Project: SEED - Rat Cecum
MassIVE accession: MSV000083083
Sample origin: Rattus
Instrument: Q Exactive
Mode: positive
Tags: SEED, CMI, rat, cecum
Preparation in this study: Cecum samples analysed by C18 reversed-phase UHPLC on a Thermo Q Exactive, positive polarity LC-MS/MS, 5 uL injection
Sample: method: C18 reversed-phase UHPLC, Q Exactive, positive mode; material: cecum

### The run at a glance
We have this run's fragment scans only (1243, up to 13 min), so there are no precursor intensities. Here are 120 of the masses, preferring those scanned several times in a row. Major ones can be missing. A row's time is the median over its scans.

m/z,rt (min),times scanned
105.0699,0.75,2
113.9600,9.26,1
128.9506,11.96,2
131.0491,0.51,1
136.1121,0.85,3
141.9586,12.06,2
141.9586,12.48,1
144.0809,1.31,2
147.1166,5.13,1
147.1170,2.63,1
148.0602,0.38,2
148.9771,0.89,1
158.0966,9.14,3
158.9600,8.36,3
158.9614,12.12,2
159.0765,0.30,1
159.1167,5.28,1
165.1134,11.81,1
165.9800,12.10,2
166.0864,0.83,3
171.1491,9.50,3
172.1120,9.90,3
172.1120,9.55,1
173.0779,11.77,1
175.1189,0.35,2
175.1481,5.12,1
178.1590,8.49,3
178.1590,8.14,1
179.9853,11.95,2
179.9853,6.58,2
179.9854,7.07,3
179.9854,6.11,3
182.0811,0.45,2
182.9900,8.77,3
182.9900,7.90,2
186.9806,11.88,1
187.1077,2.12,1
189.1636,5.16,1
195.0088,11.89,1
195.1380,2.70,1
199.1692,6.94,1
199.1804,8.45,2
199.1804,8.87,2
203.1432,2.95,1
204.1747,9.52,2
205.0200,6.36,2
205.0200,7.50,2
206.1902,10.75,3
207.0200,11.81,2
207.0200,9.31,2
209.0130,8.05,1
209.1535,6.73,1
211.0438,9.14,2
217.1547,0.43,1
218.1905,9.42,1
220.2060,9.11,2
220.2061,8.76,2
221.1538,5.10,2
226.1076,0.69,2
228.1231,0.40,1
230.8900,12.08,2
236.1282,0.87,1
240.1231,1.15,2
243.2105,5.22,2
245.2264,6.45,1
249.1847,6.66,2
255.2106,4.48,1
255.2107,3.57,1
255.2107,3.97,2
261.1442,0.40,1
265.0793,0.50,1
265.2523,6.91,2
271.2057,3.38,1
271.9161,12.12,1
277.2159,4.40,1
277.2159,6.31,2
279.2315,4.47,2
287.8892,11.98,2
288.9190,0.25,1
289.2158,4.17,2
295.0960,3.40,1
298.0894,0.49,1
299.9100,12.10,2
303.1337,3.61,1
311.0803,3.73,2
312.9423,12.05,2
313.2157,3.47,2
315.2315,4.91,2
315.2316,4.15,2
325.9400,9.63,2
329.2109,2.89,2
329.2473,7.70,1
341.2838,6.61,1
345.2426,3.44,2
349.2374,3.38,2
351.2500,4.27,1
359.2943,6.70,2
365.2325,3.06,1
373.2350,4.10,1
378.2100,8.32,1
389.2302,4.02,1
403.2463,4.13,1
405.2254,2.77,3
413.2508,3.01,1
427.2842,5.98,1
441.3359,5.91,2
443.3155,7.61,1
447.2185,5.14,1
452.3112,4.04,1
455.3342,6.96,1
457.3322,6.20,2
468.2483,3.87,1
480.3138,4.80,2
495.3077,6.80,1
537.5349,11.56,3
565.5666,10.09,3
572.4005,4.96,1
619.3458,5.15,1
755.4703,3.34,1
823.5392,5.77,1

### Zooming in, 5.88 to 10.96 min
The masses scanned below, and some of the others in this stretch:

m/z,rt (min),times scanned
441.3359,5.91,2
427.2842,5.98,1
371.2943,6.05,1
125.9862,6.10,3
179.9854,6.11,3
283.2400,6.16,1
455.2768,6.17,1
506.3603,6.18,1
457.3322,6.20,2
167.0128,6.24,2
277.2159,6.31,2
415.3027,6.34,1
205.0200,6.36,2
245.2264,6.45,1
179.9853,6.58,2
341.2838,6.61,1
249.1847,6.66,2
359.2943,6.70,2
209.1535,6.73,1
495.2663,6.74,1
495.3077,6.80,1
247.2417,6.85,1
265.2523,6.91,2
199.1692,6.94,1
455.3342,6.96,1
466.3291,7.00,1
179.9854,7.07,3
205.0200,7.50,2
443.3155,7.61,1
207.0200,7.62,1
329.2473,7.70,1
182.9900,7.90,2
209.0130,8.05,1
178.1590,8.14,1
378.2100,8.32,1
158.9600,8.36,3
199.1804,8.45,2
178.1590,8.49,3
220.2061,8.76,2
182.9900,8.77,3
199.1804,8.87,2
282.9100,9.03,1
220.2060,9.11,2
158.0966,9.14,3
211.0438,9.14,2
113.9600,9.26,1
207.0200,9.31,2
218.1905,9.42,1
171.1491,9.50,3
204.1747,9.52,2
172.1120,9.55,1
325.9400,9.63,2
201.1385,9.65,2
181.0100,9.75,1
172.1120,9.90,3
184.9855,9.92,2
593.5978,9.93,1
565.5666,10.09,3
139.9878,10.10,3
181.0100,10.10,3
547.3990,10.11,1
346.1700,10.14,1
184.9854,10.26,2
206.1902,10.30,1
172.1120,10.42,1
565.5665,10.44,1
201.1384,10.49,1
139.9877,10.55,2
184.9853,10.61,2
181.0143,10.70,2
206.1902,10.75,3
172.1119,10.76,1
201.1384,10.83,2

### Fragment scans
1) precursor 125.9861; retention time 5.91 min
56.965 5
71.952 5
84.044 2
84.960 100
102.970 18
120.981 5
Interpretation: Reads as calcium adduct ion (CaC3H4NO2+).

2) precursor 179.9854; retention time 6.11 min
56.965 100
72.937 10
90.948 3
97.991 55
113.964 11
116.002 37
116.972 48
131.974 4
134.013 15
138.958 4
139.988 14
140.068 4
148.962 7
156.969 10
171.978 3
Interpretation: Likely inorganic or metal-containing ion.

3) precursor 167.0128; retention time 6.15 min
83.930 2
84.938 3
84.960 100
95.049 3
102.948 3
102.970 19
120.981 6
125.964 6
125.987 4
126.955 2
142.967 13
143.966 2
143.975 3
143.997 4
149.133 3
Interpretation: Likely inorganic or metal-containing ion.

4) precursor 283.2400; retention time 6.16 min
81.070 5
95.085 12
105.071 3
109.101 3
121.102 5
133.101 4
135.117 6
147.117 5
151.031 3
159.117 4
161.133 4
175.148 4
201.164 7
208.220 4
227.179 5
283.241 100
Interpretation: Precursor loses C4H8 to 227.179. Fragments with one fitting formula: 147.117 C11H15+, 135.117 C10H15+, 133.101 C10H13+, 109.101 C8H13+, 95.085 C7H11+, 81.070 C6H9+. Formula: undetermined. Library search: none.

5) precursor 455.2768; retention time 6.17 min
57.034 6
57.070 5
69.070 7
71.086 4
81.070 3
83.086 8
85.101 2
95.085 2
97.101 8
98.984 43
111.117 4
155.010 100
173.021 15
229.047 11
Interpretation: Tentatively the lipid LPG O-15:1 (C21H43O8P, [M+H]+).
Fragment ions:
  229.047 C6H14O7P+
  173.021 C3H10O6P+
  155.010 C3H8O5P+
  111.117 C8H15+
  98.984 H4O4P+
  97.101 C7H13+
  83.086 C6H11+
  69.070 C5H9+
  57.070 C4H9+
  57.034 C3H5O+

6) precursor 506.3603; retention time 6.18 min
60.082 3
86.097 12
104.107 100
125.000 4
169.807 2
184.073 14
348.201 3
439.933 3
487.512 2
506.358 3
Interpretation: Likely the lipid LPC O-18:2 (C26H52NO6P, [M+H]+).
Fragment ions:
  506.358 C26H53NO6P+ precursor
  184.073 C5H15NO4P+
  104.107 C5H14NO+
  86.097 C5H12N+

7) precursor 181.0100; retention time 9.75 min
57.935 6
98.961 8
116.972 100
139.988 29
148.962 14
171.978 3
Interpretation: Likely inorganic or metal-containing ion.

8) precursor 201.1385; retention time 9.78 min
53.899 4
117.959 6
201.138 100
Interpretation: Tentative composition C13H17N2+. This scan alone may not settle the call.

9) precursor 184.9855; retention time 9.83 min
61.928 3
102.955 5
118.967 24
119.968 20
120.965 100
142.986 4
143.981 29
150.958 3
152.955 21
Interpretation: Likely inorganic or metal-containing ion.

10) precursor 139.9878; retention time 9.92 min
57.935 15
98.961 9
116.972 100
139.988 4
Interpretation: Likely inorganic or metal-containing ion.

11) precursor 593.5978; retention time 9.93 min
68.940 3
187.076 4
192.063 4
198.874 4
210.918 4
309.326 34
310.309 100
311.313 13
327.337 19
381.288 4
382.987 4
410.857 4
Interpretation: Composition C38H77N2O2+; not identified further.

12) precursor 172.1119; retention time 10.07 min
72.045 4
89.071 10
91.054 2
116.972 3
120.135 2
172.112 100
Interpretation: Fragments with one fitting formula: 91.054 C7H7+. Possible markers: 91.054 (benzyl or tropylium). Formula: undetermined. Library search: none.

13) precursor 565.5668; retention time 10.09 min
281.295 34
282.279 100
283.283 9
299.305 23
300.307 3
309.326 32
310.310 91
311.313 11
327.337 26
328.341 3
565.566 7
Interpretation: Likely N-[2-(hexadecanoylamino)ethyl]octadecanamide, CCCCCCCCCCCCCCCCCC(=O)NCCNC(=O)CCCCCCCCCCCCCCC or a close isomer (C36H72N2O2, [M+H]+). Class: Fatty Acyls.
Fragment ions:
  565.566 C36H73N2O2+ precursor
  327.337 C20H43N2O+
  310.310 C20H40NO+
  309.326 C20H41N2+
  299.305 C18H39N2O+
  282.279 C18H36NO+
  281.295 C18H37N2+

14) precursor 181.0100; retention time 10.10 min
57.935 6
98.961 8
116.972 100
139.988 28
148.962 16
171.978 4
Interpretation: Likely inorganic or metal-containing ion.

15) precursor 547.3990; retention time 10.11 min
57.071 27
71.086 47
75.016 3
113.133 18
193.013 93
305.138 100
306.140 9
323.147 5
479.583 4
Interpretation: C33H55O6+; most likely C33H54O6 as [M+H]+. No structure assigned. Class: Benzene and substituted derivatives.
Fragment ions:
  305.138 C17H21O5+
  193.013 C9H5O5+
  113.133 C8H17+
  71.086 C5H11+
  57.071 C4H9+

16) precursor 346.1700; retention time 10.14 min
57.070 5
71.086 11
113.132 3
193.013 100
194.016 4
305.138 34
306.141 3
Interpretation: Fragments with one fitting formula: 71.086 C5H11+, 57.070 C4H9+. Formula: undetermined. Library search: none.

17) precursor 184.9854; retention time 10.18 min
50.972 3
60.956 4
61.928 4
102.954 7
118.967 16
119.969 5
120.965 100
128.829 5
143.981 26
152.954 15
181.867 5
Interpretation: Likely inorganic or metal-containing ion.

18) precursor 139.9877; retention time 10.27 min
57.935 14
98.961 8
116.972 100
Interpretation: Likely inorganic or metal-containing ion.

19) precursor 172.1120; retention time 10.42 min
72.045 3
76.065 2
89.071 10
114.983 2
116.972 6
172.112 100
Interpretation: Tentative composition C12H14N+.

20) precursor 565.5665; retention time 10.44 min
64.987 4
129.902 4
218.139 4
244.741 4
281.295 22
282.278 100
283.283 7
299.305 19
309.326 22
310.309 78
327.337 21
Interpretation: Likely N-[2-(hexadecanoylamino)ethyl]octadecanamide, CCCCCCCCCCCCCCCCCC(=O)NCCNC(=O)CCCCCCCCCCCCCCC or a close isomer (C36H72N2O2, [M+H]+). Class: Fatty Acyls.
Fragment ions:
  327.337 C20H43N2O+
  310.309 C20H40NO+
  309.326 C20H41N2+
  299.305 C18H39N2O+
  282.278 C18H36NO+
  281.295 C18H37N2+

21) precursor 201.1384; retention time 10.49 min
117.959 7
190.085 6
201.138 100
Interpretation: Composition C13H17N2+; not identified further. This scan alone may not settle the call.

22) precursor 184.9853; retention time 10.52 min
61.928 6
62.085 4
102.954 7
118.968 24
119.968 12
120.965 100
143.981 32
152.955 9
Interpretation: Likely inorganic or metal-containing ion.

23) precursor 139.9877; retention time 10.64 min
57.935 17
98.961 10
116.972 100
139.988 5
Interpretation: Likely inorganic or metal-containing ion.

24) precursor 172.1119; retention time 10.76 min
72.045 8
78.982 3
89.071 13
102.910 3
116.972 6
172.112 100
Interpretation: Tentative composition C12H14N+. This scan alone may not settle the call.

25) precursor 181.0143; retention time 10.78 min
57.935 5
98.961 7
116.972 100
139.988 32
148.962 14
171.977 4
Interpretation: Likely inorganic or metal-containing ion.

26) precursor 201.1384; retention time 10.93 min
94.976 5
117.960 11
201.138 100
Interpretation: Composition C13H17N2+; not identified further. This scan alone may not settle the call.

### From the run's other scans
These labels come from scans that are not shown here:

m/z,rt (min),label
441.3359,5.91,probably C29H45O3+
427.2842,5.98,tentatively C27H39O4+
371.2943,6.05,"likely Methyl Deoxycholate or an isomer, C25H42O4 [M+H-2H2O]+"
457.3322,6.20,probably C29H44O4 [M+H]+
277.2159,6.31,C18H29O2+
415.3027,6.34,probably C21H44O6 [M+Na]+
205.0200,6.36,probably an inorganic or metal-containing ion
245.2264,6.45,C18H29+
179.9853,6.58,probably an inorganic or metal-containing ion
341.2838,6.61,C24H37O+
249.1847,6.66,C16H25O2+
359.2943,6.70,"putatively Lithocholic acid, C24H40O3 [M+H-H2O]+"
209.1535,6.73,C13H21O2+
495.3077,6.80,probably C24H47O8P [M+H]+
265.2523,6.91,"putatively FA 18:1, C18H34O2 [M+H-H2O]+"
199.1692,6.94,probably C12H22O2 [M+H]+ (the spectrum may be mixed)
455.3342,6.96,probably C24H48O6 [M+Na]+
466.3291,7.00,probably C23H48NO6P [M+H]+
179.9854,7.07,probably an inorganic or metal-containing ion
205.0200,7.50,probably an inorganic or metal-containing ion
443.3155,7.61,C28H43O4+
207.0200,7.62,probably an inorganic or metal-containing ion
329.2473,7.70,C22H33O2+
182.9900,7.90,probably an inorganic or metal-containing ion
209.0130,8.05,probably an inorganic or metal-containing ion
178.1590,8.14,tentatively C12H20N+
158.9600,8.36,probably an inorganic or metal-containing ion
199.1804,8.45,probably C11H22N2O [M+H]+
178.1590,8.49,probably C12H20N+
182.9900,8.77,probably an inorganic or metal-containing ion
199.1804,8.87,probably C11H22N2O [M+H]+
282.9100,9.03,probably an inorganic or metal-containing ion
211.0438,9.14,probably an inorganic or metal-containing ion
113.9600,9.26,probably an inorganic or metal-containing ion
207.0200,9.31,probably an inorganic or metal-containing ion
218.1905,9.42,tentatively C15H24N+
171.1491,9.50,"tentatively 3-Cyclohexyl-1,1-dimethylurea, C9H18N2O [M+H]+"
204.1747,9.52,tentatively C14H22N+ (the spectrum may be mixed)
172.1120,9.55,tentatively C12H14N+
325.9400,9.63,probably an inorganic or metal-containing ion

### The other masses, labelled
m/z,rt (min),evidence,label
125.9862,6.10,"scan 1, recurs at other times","probably a calcium adduct ion (perhaps background, or a peak's tail)"
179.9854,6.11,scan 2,probably an inorganic or metal-containing ion
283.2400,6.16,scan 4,no label
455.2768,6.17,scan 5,"tentatively LPG O-15:1, C21H43O8P [M+H]+"
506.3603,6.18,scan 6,"likely LPC O-18:2, C26H52NO6P [M+H]+"
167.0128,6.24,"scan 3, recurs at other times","probably an inorganic or metal-containing ion (perhaps background, or a peak's tail)"
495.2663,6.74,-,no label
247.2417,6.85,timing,probably [M+H-2H2O]+ of the molecule that gives 265.2523 (putatively FA 18:1)
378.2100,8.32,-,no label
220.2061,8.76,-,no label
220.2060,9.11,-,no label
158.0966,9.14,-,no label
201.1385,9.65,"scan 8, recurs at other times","tentatively C13H17N2+ (perhaps background, or a peak's tail)"
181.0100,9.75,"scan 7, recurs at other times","probably an inorganic or metal-containing ion (perhaps background, or a peak's tail)"
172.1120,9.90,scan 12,no label
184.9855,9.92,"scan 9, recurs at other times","probably an inorganic or metal-containing ion (perhaps background, or a peak's tail)"
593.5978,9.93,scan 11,probably C38H77N2O2+
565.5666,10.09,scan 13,"likely N-[2-(hexadecanoylamino)ethyl]octadecanamide or an isomer, C36H72N2O2 [M+H]+, usually a lab contaminant"
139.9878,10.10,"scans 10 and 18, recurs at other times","probably an inorganic or metal-containing ion (perhaps background, or a peak's tail)"
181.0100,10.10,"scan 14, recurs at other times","probably an inorganic or metal-containing ion (perhaps background, or a peak's tail)"
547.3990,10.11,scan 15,probably C33H54O6 [M+H]+
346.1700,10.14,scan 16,no label
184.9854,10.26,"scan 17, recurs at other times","probably an inorganic or metal-containing ion (perhaps background, or a peak's tail)"
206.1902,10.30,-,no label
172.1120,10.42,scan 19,tentatively C12H14N+
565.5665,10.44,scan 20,"likely N-[2-(hexadecanoylamino)ethyl]octadecanamide or an isomer, C36H72N2O2 [M+H]+, usually a lab contaminant"
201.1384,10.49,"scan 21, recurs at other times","probably C13H17N2+ (perhaps background, or a peak's tail)"
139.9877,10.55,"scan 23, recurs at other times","probably an inorganic or metal-containing ion (perhaps background, or a peak's tail)"
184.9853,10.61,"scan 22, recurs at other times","probably an inorganic or metal-containing ion (perhaps background, or a peak's tail)"
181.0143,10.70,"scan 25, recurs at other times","probably an inorganic or metal-containing ion (perhaps background, or a peak's tail)"
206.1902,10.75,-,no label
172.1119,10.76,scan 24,tentatively C12H14N+
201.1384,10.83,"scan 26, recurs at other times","probably C13H17N2+ (perhaps background, or a peak's tail)"

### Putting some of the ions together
- At 6.91 min, 2 masses probably come from one molecule, putatively FA 18:1 (C18H34O2): 265.2523 [M+H-H2O]+ and 247.2417 [M+H-2H2O]+.